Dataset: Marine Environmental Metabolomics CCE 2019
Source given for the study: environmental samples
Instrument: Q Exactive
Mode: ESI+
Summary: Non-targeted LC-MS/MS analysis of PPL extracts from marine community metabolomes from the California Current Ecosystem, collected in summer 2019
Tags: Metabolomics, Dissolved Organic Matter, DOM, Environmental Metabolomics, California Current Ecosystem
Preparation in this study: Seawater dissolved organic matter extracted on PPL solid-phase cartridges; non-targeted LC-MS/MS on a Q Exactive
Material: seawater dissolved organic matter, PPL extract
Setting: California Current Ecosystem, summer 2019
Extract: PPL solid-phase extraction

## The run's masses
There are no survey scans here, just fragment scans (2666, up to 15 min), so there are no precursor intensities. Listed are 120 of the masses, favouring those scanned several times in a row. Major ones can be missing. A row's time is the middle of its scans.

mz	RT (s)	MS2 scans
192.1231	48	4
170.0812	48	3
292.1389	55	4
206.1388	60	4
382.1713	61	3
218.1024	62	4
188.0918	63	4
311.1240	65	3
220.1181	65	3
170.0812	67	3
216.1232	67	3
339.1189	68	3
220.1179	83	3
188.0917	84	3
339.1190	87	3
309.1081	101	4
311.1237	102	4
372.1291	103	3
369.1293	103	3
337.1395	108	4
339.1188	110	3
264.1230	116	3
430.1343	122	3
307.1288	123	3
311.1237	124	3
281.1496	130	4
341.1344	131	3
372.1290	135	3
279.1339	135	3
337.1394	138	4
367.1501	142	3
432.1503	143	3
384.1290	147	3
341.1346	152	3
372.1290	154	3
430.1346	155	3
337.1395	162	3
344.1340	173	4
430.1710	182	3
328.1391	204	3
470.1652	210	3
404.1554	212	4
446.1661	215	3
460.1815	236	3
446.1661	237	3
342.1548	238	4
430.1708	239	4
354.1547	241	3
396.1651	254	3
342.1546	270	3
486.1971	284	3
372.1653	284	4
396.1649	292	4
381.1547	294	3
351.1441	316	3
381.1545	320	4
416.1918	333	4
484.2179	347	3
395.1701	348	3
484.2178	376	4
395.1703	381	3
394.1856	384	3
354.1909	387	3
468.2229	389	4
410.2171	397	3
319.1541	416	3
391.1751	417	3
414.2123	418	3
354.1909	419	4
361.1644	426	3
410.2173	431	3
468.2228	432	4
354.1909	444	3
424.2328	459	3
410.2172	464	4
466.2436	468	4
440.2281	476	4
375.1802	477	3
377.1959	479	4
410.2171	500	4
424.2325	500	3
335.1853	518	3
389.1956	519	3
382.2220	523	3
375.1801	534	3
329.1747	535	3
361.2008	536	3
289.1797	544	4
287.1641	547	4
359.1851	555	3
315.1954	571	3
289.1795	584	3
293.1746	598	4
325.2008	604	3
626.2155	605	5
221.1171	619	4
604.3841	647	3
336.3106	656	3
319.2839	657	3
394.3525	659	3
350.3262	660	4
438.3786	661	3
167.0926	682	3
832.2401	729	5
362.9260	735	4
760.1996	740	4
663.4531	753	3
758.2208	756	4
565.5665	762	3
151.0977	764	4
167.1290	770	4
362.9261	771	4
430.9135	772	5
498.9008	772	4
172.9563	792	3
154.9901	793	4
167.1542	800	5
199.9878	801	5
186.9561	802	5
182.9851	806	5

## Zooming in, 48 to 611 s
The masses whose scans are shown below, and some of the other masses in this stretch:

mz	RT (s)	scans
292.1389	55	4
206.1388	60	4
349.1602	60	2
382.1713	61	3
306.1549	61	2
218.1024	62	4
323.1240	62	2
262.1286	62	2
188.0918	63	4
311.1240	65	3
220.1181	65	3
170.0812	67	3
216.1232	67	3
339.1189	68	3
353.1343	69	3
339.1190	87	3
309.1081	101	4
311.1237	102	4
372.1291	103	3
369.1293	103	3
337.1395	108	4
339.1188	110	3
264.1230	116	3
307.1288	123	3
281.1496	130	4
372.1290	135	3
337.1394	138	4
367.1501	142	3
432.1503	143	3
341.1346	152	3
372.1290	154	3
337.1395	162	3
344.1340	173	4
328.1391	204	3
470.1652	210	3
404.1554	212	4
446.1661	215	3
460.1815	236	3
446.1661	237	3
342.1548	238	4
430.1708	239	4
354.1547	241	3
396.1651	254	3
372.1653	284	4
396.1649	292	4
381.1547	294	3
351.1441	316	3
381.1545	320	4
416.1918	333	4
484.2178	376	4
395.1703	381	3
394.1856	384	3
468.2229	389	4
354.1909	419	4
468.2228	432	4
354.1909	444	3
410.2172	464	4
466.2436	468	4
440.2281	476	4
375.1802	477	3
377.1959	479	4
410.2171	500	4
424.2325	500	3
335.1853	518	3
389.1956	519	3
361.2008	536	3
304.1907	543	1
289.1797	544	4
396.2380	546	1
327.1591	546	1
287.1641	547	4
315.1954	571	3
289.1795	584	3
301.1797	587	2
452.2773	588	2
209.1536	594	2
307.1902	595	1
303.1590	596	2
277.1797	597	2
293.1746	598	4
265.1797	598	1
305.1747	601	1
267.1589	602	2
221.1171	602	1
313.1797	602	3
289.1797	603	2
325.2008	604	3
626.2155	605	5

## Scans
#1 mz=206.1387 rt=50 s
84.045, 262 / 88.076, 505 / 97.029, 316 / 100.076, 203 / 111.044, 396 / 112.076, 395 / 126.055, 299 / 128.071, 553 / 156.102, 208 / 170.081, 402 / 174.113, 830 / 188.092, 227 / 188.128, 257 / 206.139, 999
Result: The ion is C9H20NO4+.
Peak assignments: m/z 84.045 C4H6NO+; m/z 88.076 C4H10NO+; m/z 97.029 C5H5O2+; m/z 100.076 C5H10NO+; m/z 111.044 C6H7O2+; m/z 112.076 C6H10NO+; m/z 126.055 C6H8NO2+; m/z 128.071 C6H10NO2+; m/z 156.102 C8H14NO2+; m/z 174.113 C8H16NO3+ (loss of CH4O); m/z 188.128 C9H18NO3+ (loss of H2O); m/z 206.139 precursor

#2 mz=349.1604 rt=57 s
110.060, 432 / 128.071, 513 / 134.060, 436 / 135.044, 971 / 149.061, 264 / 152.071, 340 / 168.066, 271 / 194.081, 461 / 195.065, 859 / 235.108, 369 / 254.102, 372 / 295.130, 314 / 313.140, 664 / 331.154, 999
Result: C14H25N2O8+; most likely C14H24N2O8 as [M+H]+. No structure assigned.
Peak assignments: m/z 110.060 C6H8NO+; m/z 128.071 C6H10NO2+; m/z 134.060 C8H8NO+; m/z 135.044 C8H7O2+; m/z 149.061 C9H9O2+; m/z 152.071 C8H10NO2+; m/z 168.066 C8H10NO3+; m/z 235.108 C12H15N2O3+; m/z 254.102 C12H16NO5+; m/z 295.130 C14H19N2O5+ (loss of 3 H2O); m/z 313.140 C14H21N2O6+ (loss of 2 H2O)

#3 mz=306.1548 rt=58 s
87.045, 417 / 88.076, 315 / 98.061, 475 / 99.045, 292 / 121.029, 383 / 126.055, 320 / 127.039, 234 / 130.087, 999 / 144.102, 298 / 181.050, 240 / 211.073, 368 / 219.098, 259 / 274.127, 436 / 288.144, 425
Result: The ion is C13H24NO7+.
Peak assignments: m/z 87.045 C4H7O2+; m/z 88.076 C4H10NO+; m/z 98.061 C5H8NO+; m/z 99.045 C5H7O2+; m/z 121.029 C7H5O2+; m/z 126.055 C6H8NO2+; m/z 127.039 C6H7O3+; m/z 130.087 C6H12NO2+; m/z 144.102 C7H14NO2+; m/z 288.144 C13H22NO6+ (loss of H2O)

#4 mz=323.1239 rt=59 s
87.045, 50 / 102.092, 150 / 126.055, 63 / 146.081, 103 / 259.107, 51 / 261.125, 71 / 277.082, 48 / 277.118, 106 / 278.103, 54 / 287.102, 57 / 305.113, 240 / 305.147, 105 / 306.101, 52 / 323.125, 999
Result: The ion is C15H19N2O6+.
Peak assignments: m/z 87.045 C4H7O2+; m/z 102.092 C5H12NO+; m/z 126.055 C6H8NO2+; m/z 146.081 C6H12NO3+; m/z 259.107 C11H17NO6+•; m/z 261.125 C14H17N2O3+ (loss of CH2O3); m/z 277.082 C13H13N2O5+ (loss of C2H6O); m/z 278.103 C14H16NO5+ (loss of CH3NO); m/z 305.113 C15H17N2O5+ (loss of H2O); m/z 323.125 precursor

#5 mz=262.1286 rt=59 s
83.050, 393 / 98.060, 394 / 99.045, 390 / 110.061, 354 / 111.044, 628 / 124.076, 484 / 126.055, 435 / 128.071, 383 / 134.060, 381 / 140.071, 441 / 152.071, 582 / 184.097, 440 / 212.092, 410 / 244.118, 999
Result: The ion is C11H20NO6+.
Peak assignments: m/z 83.050 C5H7O+; m/z 98.060 C5H8NO+; m/z 99.045 C5H7O2+; m/z 110.061 C6H8NO+; m/z 111.044 C6H7O2+; m/z 124.076 C7H10NO+; m/z 126.055 C6H8NO2+; m/z 128.071 C6H10NO2+; m/z 134.060 C8H8NO+; m/z 140.071 C7H10NO2+; m/z 152.071 C8H10NO2+; m/z 184.097 C9H14NO3+ (loss of C2H6O3); m/z 212.092 C10H14NO4+; m/z 244.118 C11H18NO5+ (loss of H2O)

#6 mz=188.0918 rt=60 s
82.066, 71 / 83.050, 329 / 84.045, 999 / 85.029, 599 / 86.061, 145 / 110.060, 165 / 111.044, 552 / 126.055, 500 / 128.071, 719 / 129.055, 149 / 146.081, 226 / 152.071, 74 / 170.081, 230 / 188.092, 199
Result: The ion is C8H14NO4+. Likely class: Organooxygen compounds. May be an in-source fragment.
Peak assignments: m/z 82.066 C5H8N+; m/z 83.050 C5H7O+; m/z 84.045 C4H6NO+; m/z 85.029 C4H5O2+; m/z 86.061 C4H8NO+; m/z 110.060 C6H8NO+ (loss of C2H6O3); m/z 111.044 C6H7O2+ (loss of C2H7NO2); m/z 126.055 C6H8NO2+ (loss of C2H6O2); m/z 128.071 C6H10NO2+ (loss of C2H4O2); m/z 129.055 C6H9O3+ (loss of C2H5NO); m/z 146.081 C6H12NO3+ (loss of C2H2O); m/z 152.071 C8H10NO2+ (loss of 2 H2O); m/z 170.081 C8H12NO3+ (loss of H2O); m/z 188.092 precursor

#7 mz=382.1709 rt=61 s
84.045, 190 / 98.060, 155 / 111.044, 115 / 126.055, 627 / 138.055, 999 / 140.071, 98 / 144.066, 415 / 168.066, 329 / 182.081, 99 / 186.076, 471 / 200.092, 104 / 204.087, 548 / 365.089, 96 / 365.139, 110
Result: C15H28NO10+; most likely C15H27NO10 as [M+H]+. No structure assigned. Likely class: Organooxygen compounds.
Peak assignments: m/z 84.045 C4H6NO+; m/z 98.060 C5H8NO+; m/z 111.044 C6H7O2+; m/z 126.055 C6H8NO2+; m/z 138.055 C7H8NO2+; m/z 140.071 C7H10NO2+; m/z 144.066 C6H10NO3+; m/z 168.066 C8H10NO3+; m/z 182.081 C9H12NO3+; m/z 186.076 C8H12NO4+; m/z 200.092 C9H14NO4+; m/z 204.087 C8H14NO5+

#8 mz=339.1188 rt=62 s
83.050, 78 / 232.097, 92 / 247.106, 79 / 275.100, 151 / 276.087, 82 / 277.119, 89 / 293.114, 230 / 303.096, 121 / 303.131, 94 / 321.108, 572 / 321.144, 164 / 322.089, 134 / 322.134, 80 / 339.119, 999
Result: C15H19N2O7+; most likely C15H18N2O7 as [M+H]+. No structure assigned.
Peak assignments: m/z 83.050 C5H7O+; m/z 232.097 C13H14NO3+; m/z 276.087 C14H14NO5+ (loss of CH5NO2); m/z 277.119 C14H17N2O4+ (loss of CH2O3); m/z 293.114 C14H17N2O5+ (loss of CH2O2); m/z 321.108 C15H17N2O6+ (loss of H2O); m/z 339.119 precursor

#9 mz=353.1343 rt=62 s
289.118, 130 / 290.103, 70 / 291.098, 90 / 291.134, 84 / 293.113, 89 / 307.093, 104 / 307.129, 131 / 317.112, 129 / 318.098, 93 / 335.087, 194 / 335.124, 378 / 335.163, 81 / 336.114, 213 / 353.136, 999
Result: Best ion formula, uncertain: C16H21N2O7+.
Peak assignments: m/z 290.103 C15H16NO5+ (loss of CH5NO2); m/z 291.098 C14H15N2O5+ (loss of C2H6O2); m/z 291.134 C15H19N2O4+ (loss of CH2O3); m/z 293.113 C14H17N2O5+ (loss of C2H4O2); m/z 307.093 C14H15N2O6+ (loss of C2H6O); m/z 307.129 C15H19N2O5+ (loss of CH2O2); m/z 318.098 C16H16NO6+ (loss of H2O + NH3); m/z 335.124 C16H19N2O6+ (loss of H2O); m/z 353.136 precursor

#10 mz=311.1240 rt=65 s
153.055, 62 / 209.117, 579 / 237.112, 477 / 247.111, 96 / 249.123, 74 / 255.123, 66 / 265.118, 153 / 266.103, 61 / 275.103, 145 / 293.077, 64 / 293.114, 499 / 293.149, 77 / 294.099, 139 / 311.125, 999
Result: C14H19N2O6+; most likely C14H18N2O6 as [M+H]+. No structure assigned.
Peak assignments: m/z 153.055 C8H9O3+; m/z 209.117 C12H17O3+; m/z 237.112 C13H17O4+ (loss of CH2N2O2); m/z 255.123 C13H19O5+ (loss of CN2O); m/z 265.118 C13H17N2O4+ (loss of CH2O2); m/z 266.103 C13H16NO5+ (loss of CH3NO); m/z 275.103 C14H15N2O4+ (loss of 2 H2O); m/z 293.114 C14H17N2O5+ (loss of H2O); m/z 294.099 C14H16NO6+ (loss of NH3); m/z 311.125 precursor

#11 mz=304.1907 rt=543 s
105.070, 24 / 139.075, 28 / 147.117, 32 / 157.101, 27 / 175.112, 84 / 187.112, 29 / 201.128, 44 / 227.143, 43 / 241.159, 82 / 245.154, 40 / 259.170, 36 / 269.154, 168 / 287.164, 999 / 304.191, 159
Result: C18H26NO3+; most likely C18H22O3 as [M+NH4]+. No structure assigned.
Peak assignments: m/z 175.112 C12H15O+; m/z 201.128 C14H17O+; m/z 241.159 C17H21O+ (loss of CH5NO2); m/z 245.154 C16H21O2+ (loss of C2H5NO); m/z 269.154 C18H21O2+ (loss of H2O + NH3); m/z 287.164 C18H23O3+ (loss of NH3); m/z 304.191 precursor

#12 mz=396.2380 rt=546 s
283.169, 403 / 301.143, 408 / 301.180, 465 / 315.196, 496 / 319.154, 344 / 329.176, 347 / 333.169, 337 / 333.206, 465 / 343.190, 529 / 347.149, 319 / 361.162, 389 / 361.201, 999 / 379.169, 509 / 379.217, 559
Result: C21H34NO6+; most likely C21H30O6 as [M+NH4]+. No structure assigned.
Peak assignments: m/z 301.143 C18H21O4+; m/z 301.180 C19H25O3+; m/z 315.196 C20H27O3+; m/z 319.154 C18H23O5+; m/z 329.176 C20H25O4+; m/z 333.206 C20H29O4+ (loss of CH5NO2); m/z 343.190 C21H27O4+ (loss of 2 H2O + NH3); m/z 361.201 C21H29O5+ (loss of H2O + NH3)

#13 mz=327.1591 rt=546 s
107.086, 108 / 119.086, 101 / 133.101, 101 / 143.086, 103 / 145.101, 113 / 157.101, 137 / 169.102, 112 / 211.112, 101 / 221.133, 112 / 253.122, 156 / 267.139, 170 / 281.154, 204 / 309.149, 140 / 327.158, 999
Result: The ion is C20H23O4+.
Peak assignments: m/z 107.086 C8H11+; m/z 119.086 C9H11+; m/z 133.101 C10H13+; m/z 143.086 C11H11+; m/z 145.101 C11H13+; m/z 157.101 C12H13+; m/z 169.102 C13H13+; m/z 211.112 C15H15O+; m/z 221.133 C17H17+; m/z 267.139 C18H19O2+ (loss of C2H4O2); m/z 281.154 C19H21O2+ (loss of CH2O2); m/z 309.149 C20H21O3+ (loss of H2O); m/z 327.158 precursor

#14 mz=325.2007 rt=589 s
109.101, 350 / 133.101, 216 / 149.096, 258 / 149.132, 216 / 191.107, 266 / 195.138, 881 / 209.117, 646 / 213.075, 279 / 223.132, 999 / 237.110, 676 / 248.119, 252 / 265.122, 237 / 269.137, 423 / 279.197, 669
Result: C18H29O5+; most likely C18H28O5 as [M+H]+. No structure assigned.
Peak assignments: m/z 109.101 C8H13+; m/z 133.101 C10H13+; m/z 149.096 C10H13O+; m/z 149.132 C11H17+; m/z 191.107 C12H15O2+; m/z 195.138 C12H19O2+; m/z 279.197 C17H27O3+ (loss of CH2O2)

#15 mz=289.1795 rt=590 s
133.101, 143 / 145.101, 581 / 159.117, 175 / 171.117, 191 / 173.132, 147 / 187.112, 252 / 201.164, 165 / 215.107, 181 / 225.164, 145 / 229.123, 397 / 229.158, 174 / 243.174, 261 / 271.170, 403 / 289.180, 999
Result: The ion is C18H25O3+.
Peak assignments: m/z 133.101 C10H13+; m/z 145.101 C11H13+; m/z 159.117 C12H15+; m/z 171.117 C13H15+; m/z 173.132 C13H17+; m/z 187.112 C13H15O+; m/z 201.164 C15H21+ (loss of C3H4O3); m/z 215.107 C14H15O2+ (loss of C4H10O); m/z 225.164 C17H21+ (loss of CH2O2 + H2O); m/z 229.123 C15H17O2+ (loss of C3H8O); m/z 243.174 C17H23O+ (loss of CH2O2); m/z 271.170 C18H23O2+ (loss of H2O); m/z 289.180 precursor

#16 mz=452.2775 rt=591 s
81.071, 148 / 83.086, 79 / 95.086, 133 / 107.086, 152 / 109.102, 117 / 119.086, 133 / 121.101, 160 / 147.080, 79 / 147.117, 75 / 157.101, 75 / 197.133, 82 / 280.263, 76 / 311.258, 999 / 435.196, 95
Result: LPE 16:1, C21H42NO7P, [M+H]+; lysophosphatidylethanolamine by its class-specific fragments. The chain is known only by its carbons and double bonds.
Peak assignments: m/z 81.071 C6H9+; m/z 83.086 C6H11+; m/z 95.086 C7H11+; m/z 107.086 C8H11+; m/z 109.102 C8H13+; m/z 119.086 C9H11+; m/z 121.101 C9H13+; m/z 147.080 C10H11O+; m/z 147.117 C11H15+; m/z 157.101 C12H13+; m/z 197.133 C15H17+; m/z 280.263 C18H34NO+; m/z 311.258 C19H35O3+

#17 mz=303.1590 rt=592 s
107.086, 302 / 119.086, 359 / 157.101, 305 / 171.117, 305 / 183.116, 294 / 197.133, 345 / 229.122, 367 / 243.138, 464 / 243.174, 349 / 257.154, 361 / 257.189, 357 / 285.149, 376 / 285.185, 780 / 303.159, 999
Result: The ion is C18H23O4+.
Peak assignments: m/z 107.086 C8H11+; m/z 119.086 C9H11+; m/z 157.101 C12H13+; m/z 171.117 C13H15+; m/z 197.133 C15H17+; m/z 243.138 C16H19O2+ (loss of C2H4O2); m/z 257.154 C17H21O2+ (loss of CH2O2); m/z 285.149 C18H21O3+ (loss of H2O); m/z 303.159 precursor

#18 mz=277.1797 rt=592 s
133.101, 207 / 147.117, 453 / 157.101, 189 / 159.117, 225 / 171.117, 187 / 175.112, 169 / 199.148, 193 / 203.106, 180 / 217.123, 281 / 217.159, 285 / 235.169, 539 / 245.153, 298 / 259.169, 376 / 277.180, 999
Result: The ion is C17H25O3+.
Peak assignments: m/z 133.101 C10H13+; m/z 147.117 C11H15+; m/z 157.101 C12H13+; m/z 159.117 C12H15+; m/z 171.117 C13H15+; m/z 175.112 C12H15O+; m/z 199.148 C15H19+ (loss of C2H6O3); m/z 217.123 C14H17O2+ (loss of C3H8O); m/z 217.159 C15H21O+ (loss of C2H4O2); m/z 235.169 C15H23O2+ (loss of C2H2O); m/z 259.169 C17H23O2+ (loss of H2O); m/z 277.180 precursor

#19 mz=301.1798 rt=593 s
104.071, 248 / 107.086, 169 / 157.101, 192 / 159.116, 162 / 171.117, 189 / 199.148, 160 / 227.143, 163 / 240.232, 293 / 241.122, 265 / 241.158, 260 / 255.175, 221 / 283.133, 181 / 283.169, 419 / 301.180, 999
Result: The ion is C19H25O3+.
Peak assignments: m/z 107.086 C8H11+; m/z 157.101 C12H13+; m/z 159.116 C12H15+; m/z 171.117 C13H15+; m/z 199.148 C15H19+; m/z 227.143 C16H19O+ (loss of C3H6O2); m/z 255.175 C18H23O+ (loss of CH2O2); m/z 283.169 C19H23O2+ (loss of H2O); m/z 301.180 precursor

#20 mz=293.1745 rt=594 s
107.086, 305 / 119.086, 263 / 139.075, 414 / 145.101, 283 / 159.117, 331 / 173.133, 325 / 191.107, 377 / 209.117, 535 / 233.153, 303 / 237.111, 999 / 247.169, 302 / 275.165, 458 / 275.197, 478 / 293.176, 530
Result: The ion is C17H25O4+.
Peak assignments: m/z 107.086 C8H11+; m/z 119.086 C9H11+; m/z 139.075 C8H11O2+; m/z 145.101 C11H13+; m/z 159.117 C12H15+; m/z 173.133 C13H17+; m/z 191.107 C12H15O2+; m/z 247.169 C16H23O2+ (loss of CH2O2); m/z 275.165 C17H23O3+ (loss of H2O); m/z 293.176 precursor

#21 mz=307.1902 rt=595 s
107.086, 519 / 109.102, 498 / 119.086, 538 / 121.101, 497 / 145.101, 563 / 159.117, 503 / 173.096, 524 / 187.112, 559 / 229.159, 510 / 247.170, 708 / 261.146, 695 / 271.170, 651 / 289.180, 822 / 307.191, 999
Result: The ion is C18H27O4+.
Peak assignments: m/z 107.086 C8H11+; m/z 109.102 C8H13+; m/z 119.086 C9H11+; m/z 121.101 C9H13+; m/z 145.101 C11H13+; m/z 159.117 C12H15+; m/z 187.112 C13H15O+; m/z 229.159 C16H21O+ (loss of C2H6O3); m/z 247.170 C16H23O2+ (loss of C2H4O2); m/z 271.170 C18H23O2+ (loss of 2 H2O); m/z 289.180 C18H25O3+ (loss of H2O); m/z 307.191 precursor

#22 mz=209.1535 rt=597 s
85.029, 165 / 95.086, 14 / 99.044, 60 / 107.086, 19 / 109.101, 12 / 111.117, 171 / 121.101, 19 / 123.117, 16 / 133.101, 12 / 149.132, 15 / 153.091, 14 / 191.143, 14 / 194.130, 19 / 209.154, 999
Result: The ion is C13H21O2+.
Peak assignments: m/z 85.029 C4H5O2+; m/z 95.086 C7H11+; m/z 99.044 C5H7O2+; m/z 107.086 C8H11+; m/z 109.101 C8H13+; m/z 111.117 C8H15+ (loss of C5H6O2); m/z 121.101 C9H13+ (loss of C4H8O2); m/z 123.117 C9H15+ (loss of C4H6O2); m/z 133.101 C10H13+ (loss of C3H8O2); m/z 149.132 C11H17+ (loss of C2H4O2); m/z 153.091 C9H13O2+ (loss of C4H8); m/z 191.143 C13H19O+ (loss of H2O); m/z 194.130 C12H18O2+•; m/z 209.154 precursor

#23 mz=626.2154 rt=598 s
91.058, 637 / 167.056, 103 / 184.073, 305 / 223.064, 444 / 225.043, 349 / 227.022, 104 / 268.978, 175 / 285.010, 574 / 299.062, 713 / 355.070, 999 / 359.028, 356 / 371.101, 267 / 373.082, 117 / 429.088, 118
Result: Reads as siloxane background ion.

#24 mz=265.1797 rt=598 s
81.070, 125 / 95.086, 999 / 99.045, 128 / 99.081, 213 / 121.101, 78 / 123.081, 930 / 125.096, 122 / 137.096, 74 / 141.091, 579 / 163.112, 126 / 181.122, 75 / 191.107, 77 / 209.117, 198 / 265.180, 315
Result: The ion is C16H25O3+.
Peak assignments: m/z 81.070 C6H9+; m/z 95.086 C7H11+; m/z 99.045 C5H7O2+; m/z 99.081 C6H11O+; m/z 121.101 C9H13+; m/z 123.081 C8H11O+; m/z 125.096 C8H13O+; m/z 137.096 C9H13O+; m/z 141.091 C8H13O2+; m/z 163.112 C11H15O+; m/z 181.122 C11H17O2+ (loss of C5H8O); m/z 191.107 C12H15O2+ (loss of C4H10O); m/z 209.117 C12H17O3+ (loss of C4H8); m/z 265.180 precursor

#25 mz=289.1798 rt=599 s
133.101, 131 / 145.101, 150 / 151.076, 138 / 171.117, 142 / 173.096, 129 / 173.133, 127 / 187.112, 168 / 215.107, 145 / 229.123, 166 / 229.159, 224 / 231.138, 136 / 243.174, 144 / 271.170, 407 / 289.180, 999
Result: Comes out with scan 14, and together they fit one molecule, C18H28O5, as [M+H]+ there and [M+H-2H2O]+ here. So this ion is probably C18H25O3+.
Peak assignments: m/z 133.101 C10H13+; m/z 145.101 C11H13+; m/z 151.076 C9H11O2+; m/z 171.117 C13H15+; m/z 173.096 C12H13O+; m/z 173.133 C13H17+; m/z 187.112 C13H15O+; m/z 215.107 C14H15O2+ (loss of C4H10O); m/z 229.123 C15H17O2+ (loss of C3H8O); m/z 229.159 C16H21O+ (loss of C2H4O2); m/z 231.138 C15H19O2+ (loss of C3H6O); m/z 243.174 C17H23O+ (loss of CH2O2); m/z 271.170 C18H23O2+ (loss of H2O); m/z 289.180 precursor

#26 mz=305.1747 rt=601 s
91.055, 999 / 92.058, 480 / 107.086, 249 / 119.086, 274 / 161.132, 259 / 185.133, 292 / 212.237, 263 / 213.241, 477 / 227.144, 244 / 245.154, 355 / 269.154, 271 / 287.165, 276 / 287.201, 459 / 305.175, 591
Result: The ion is C18H25O4+.
Peak assignments: m/z 91.055 C7H7+; m/z 107.086 C8H11+; m/z 119.086 C9H11+; m/z 161.132 C12H17+; m/z 185.133 C14H17+; m/z 227.144 C16H19O+ (loss of C2H6O3); m/z 245.154 C16H21O2+ (loss of C2H4O2); m/z 269.154 C18H21O2+ (loss of 2 H2O); m/z 287.165 C18H23O3+ (loss of H2O); m/z 305.175 precursor

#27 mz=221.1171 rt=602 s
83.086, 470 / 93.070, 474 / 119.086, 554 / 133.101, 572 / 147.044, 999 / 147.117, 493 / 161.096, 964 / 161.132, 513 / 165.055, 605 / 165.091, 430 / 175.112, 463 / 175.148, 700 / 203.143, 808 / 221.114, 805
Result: The ion is C13H17O3+.
Peak assignments: m/z 83.086 C6H11+; m/z 93.070 C7H9+; m/z 119.086 C9H11+; m/z 133.101 C10H13+ (loss of C3H4O3); m/z 147.044 C9H7O2+ (loss of C4H10O); m/z 147.117 C11H15+ (loss of C2H2O3); m/z 161.096 C11H13O+ (loss of C2H4O2); m/z 165.055 C9H9O3+ (loss of C4H8); m/z 165.091 C10H13O2+ (loss of C3H4O); m/z 175.112 C12H15O+ (loss of CH2O2)

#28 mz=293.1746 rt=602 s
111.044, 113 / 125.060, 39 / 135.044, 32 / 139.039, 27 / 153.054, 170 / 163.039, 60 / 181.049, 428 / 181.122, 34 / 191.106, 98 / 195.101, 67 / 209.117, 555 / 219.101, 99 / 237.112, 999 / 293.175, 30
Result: C17H25O4+; most likely C17H24O4 as [M+H]+. No structure assigned.
Peak assignments: m/z 111.044 C6H7O2+; m/z 153.054 C8H9O3+; m/z 163.039 C9H7O3+; m/z 181.049 C9H9O4+; m/z 191.106 C12H15O2+; m/z 195.101 C11H15O3+ (loss of C6H10O); m/z 209.117 C12H17O3+ (loss of C5H8O); m/z 219.101 C13H15O3+ (loss of C4H10O); m/z 293.175 precursor

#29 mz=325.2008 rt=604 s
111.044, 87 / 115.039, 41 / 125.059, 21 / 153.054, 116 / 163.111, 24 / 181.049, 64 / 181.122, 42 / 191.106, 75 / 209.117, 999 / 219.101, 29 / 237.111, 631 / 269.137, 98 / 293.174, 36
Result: The ion is C18H29O5+. A better scan would help confirm this.

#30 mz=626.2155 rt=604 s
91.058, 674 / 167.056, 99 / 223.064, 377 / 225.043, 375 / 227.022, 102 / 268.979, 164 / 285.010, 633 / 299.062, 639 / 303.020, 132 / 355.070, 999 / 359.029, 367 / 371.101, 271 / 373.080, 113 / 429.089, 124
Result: Reads as siloxane background ion.

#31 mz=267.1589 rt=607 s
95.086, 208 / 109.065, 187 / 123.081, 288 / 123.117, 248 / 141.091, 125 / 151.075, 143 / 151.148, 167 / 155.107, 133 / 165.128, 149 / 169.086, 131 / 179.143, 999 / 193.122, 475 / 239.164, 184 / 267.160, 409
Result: The ion is C15H23O4+.
Peak assignments: m/z 95.086 C7H11+; m/z 109.065 C7H9O+; m/z 123.081 C8H11O+; m/z 123.117 C9H15+; m/z 141.091 C8H13O2+; m/z 151.075 C9H11O2+; m/z 151.148 C11H19+; m/z 155.107 C9H15O2+; m/z 165.128 C11H17O+; m/z 169.086 C9H13O3+ (loss of C6H10O); m/z 179.143 C12H19O+ (loss of C3H4O3); m/z 193.122 C12H17O2+ (loss of C3H6O2); m/z 267.160 precursor

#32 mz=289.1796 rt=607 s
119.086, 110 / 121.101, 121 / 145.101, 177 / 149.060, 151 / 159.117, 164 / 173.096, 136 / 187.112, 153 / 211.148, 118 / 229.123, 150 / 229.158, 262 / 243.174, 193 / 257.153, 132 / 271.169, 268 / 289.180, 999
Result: This mass peaks at the same time as that of scan 14, and the two masses fit one molecule, C18H28O5, as [M+H]+ there and [M+H-2H2O]+ here. That would make the ion C18H25O3+.
Peak assignments: m/z 119.086 C9H11+; m/z 121.101 C9H13+; m/z 145.101 C11H13+; m/z 149.060 C9H9O2+; m/z 159.117 C12H15+; m/z 173.096 C12H13O+; m/z 187.112 C13H15O+; m/z 211.148 C16H19+ (loss of C2H6O3); m/z 229.123 C15H17O2+ (loss of C3H8O); m/z 243.174 C17H23O+ (loss of CH2O2); m/z 271.169 C18H23O2+ (loss of H2O); m/z 289.180 precursor

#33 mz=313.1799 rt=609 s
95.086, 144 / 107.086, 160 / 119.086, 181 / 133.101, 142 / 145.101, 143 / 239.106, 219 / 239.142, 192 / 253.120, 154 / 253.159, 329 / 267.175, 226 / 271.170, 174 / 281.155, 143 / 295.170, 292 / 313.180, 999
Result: The ion is C20H25O3+.
Peak assignments: m/z 95.086 C7H11+; m/z 107.086 C8H11+; m/z 119.086 C9H11+; m/z 133.101 C10H13+; m/z 145.101 C11H13+; m/z 253.159 C18H21O+ (loss of C2H4O2); m/z 267.175 C19H23O+ (loss of CH2O2); m/z 271.170 C18H23O2+ (loss of C2H2O); m/z 281.155 C19H21O2+ (loss of CH4O); m/z 295.170 C20H23O2+ (loss of H2O); m/z 313.180 precursor

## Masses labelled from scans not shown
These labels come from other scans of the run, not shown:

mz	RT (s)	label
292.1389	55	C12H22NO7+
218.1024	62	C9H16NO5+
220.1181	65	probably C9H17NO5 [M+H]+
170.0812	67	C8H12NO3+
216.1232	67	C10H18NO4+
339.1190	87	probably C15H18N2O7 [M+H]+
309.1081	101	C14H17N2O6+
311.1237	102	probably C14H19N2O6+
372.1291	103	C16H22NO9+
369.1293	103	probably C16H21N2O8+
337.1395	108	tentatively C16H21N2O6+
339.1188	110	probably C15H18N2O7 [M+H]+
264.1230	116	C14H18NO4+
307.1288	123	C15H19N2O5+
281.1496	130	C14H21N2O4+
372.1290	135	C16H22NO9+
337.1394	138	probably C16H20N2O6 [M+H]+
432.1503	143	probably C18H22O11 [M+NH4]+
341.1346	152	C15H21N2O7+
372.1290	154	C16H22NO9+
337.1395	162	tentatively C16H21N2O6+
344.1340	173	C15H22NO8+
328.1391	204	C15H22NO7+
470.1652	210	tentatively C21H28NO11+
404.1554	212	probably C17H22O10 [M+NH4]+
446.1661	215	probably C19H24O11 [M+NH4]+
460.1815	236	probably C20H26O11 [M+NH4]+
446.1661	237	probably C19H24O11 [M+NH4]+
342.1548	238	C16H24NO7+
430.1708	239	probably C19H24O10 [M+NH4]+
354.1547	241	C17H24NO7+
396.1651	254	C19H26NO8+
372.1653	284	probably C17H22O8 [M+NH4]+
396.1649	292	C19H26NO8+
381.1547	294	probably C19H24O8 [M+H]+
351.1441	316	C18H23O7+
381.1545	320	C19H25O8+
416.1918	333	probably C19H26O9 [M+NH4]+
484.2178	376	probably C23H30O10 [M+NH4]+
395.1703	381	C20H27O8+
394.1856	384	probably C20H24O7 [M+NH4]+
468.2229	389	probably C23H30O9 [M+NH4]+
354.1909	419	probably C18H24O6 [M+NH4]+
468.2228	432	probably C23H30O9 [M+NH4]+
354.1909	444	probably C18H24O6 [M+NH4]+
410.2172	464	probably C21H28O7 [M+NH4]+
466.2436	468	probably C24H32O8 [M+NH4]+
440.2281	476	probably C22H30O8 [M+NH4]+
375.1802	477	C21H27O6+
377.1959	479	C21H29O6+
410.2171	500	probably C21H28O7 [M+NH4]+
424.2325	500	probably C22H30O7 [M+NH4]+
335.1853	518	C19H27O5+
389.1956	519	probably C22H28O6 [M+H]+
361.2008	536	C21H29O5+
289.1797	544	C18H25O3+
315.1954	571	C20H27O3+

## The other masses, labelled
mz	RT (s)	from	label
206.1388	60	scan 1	C9H20NO4+
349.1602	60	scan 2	probably C14H24N2O8 [M+H]+
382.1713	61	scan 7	probably C15H27NO10 [M+H]+
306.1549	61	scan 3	C13H24NO7+
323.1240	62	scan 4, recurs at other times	C15H19N2O6+ (perhaps background, or a peak's tail)
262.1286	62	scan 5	C11H20NO6+
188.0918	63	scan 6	C8H14NO4+
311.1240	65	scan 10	probably C14H18N2O6 [M+H]+
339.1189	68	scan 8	probably C15H18N2O7 [M+H]+
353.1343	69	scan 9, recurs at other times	tentatively C16H21N2O7+ (perhaps background, or a peak's tail)
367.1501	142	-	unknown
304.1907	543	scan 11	probably C18H22O3 [M+NH4]+
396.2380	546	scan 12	probably C21H30O6 [M+NH4]+
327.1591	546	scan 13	C20H23O4+
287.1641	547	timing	probably [M+H]+ of the molecule that gives 304.1907 (C18H22O3)
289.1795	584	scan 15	C18H25O3+
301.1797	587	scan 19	C19H25O3+
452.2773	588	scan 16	LPE 16:1, C21H42NO7P [M+H]+
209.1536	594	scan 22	C13H21O2+
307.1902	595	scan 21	C18H27O4+
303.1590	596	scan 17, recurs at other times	C18H23O4+ (perhaps background, or a peak's tail)
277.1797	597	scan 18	C17H25O3+
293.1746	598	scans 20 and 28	probably C17H24O4 [M+H]+
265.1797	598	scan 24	C16H25O3+
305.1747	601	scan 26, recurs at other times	C18H25O4+ (perhaps background, or a peak's tail)
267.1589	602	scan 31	C15H23O4+
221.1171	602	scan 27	C13H17O3+
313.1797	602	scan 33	C20H25O3+
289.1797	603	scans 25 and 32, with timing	probably [M+H-2H2O]+ of the molecule that gives 325.2008 (C18H28O5)
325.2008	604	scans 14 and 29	probably C18H28O5 [M+H]+
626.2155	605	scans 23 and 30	probably a siloxane background ion

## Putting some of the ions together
- At 543 s, 2 masses probably come from one molecule, C18H22O3: 304.1907 [M+NH4]+ and 287.1641 [M+H]+.
- At 604 s, 2 masses probably come from one molecule, C18H28O5: 325.2008 [M+H]+ and 289.1797 [M+H-2H2O]+.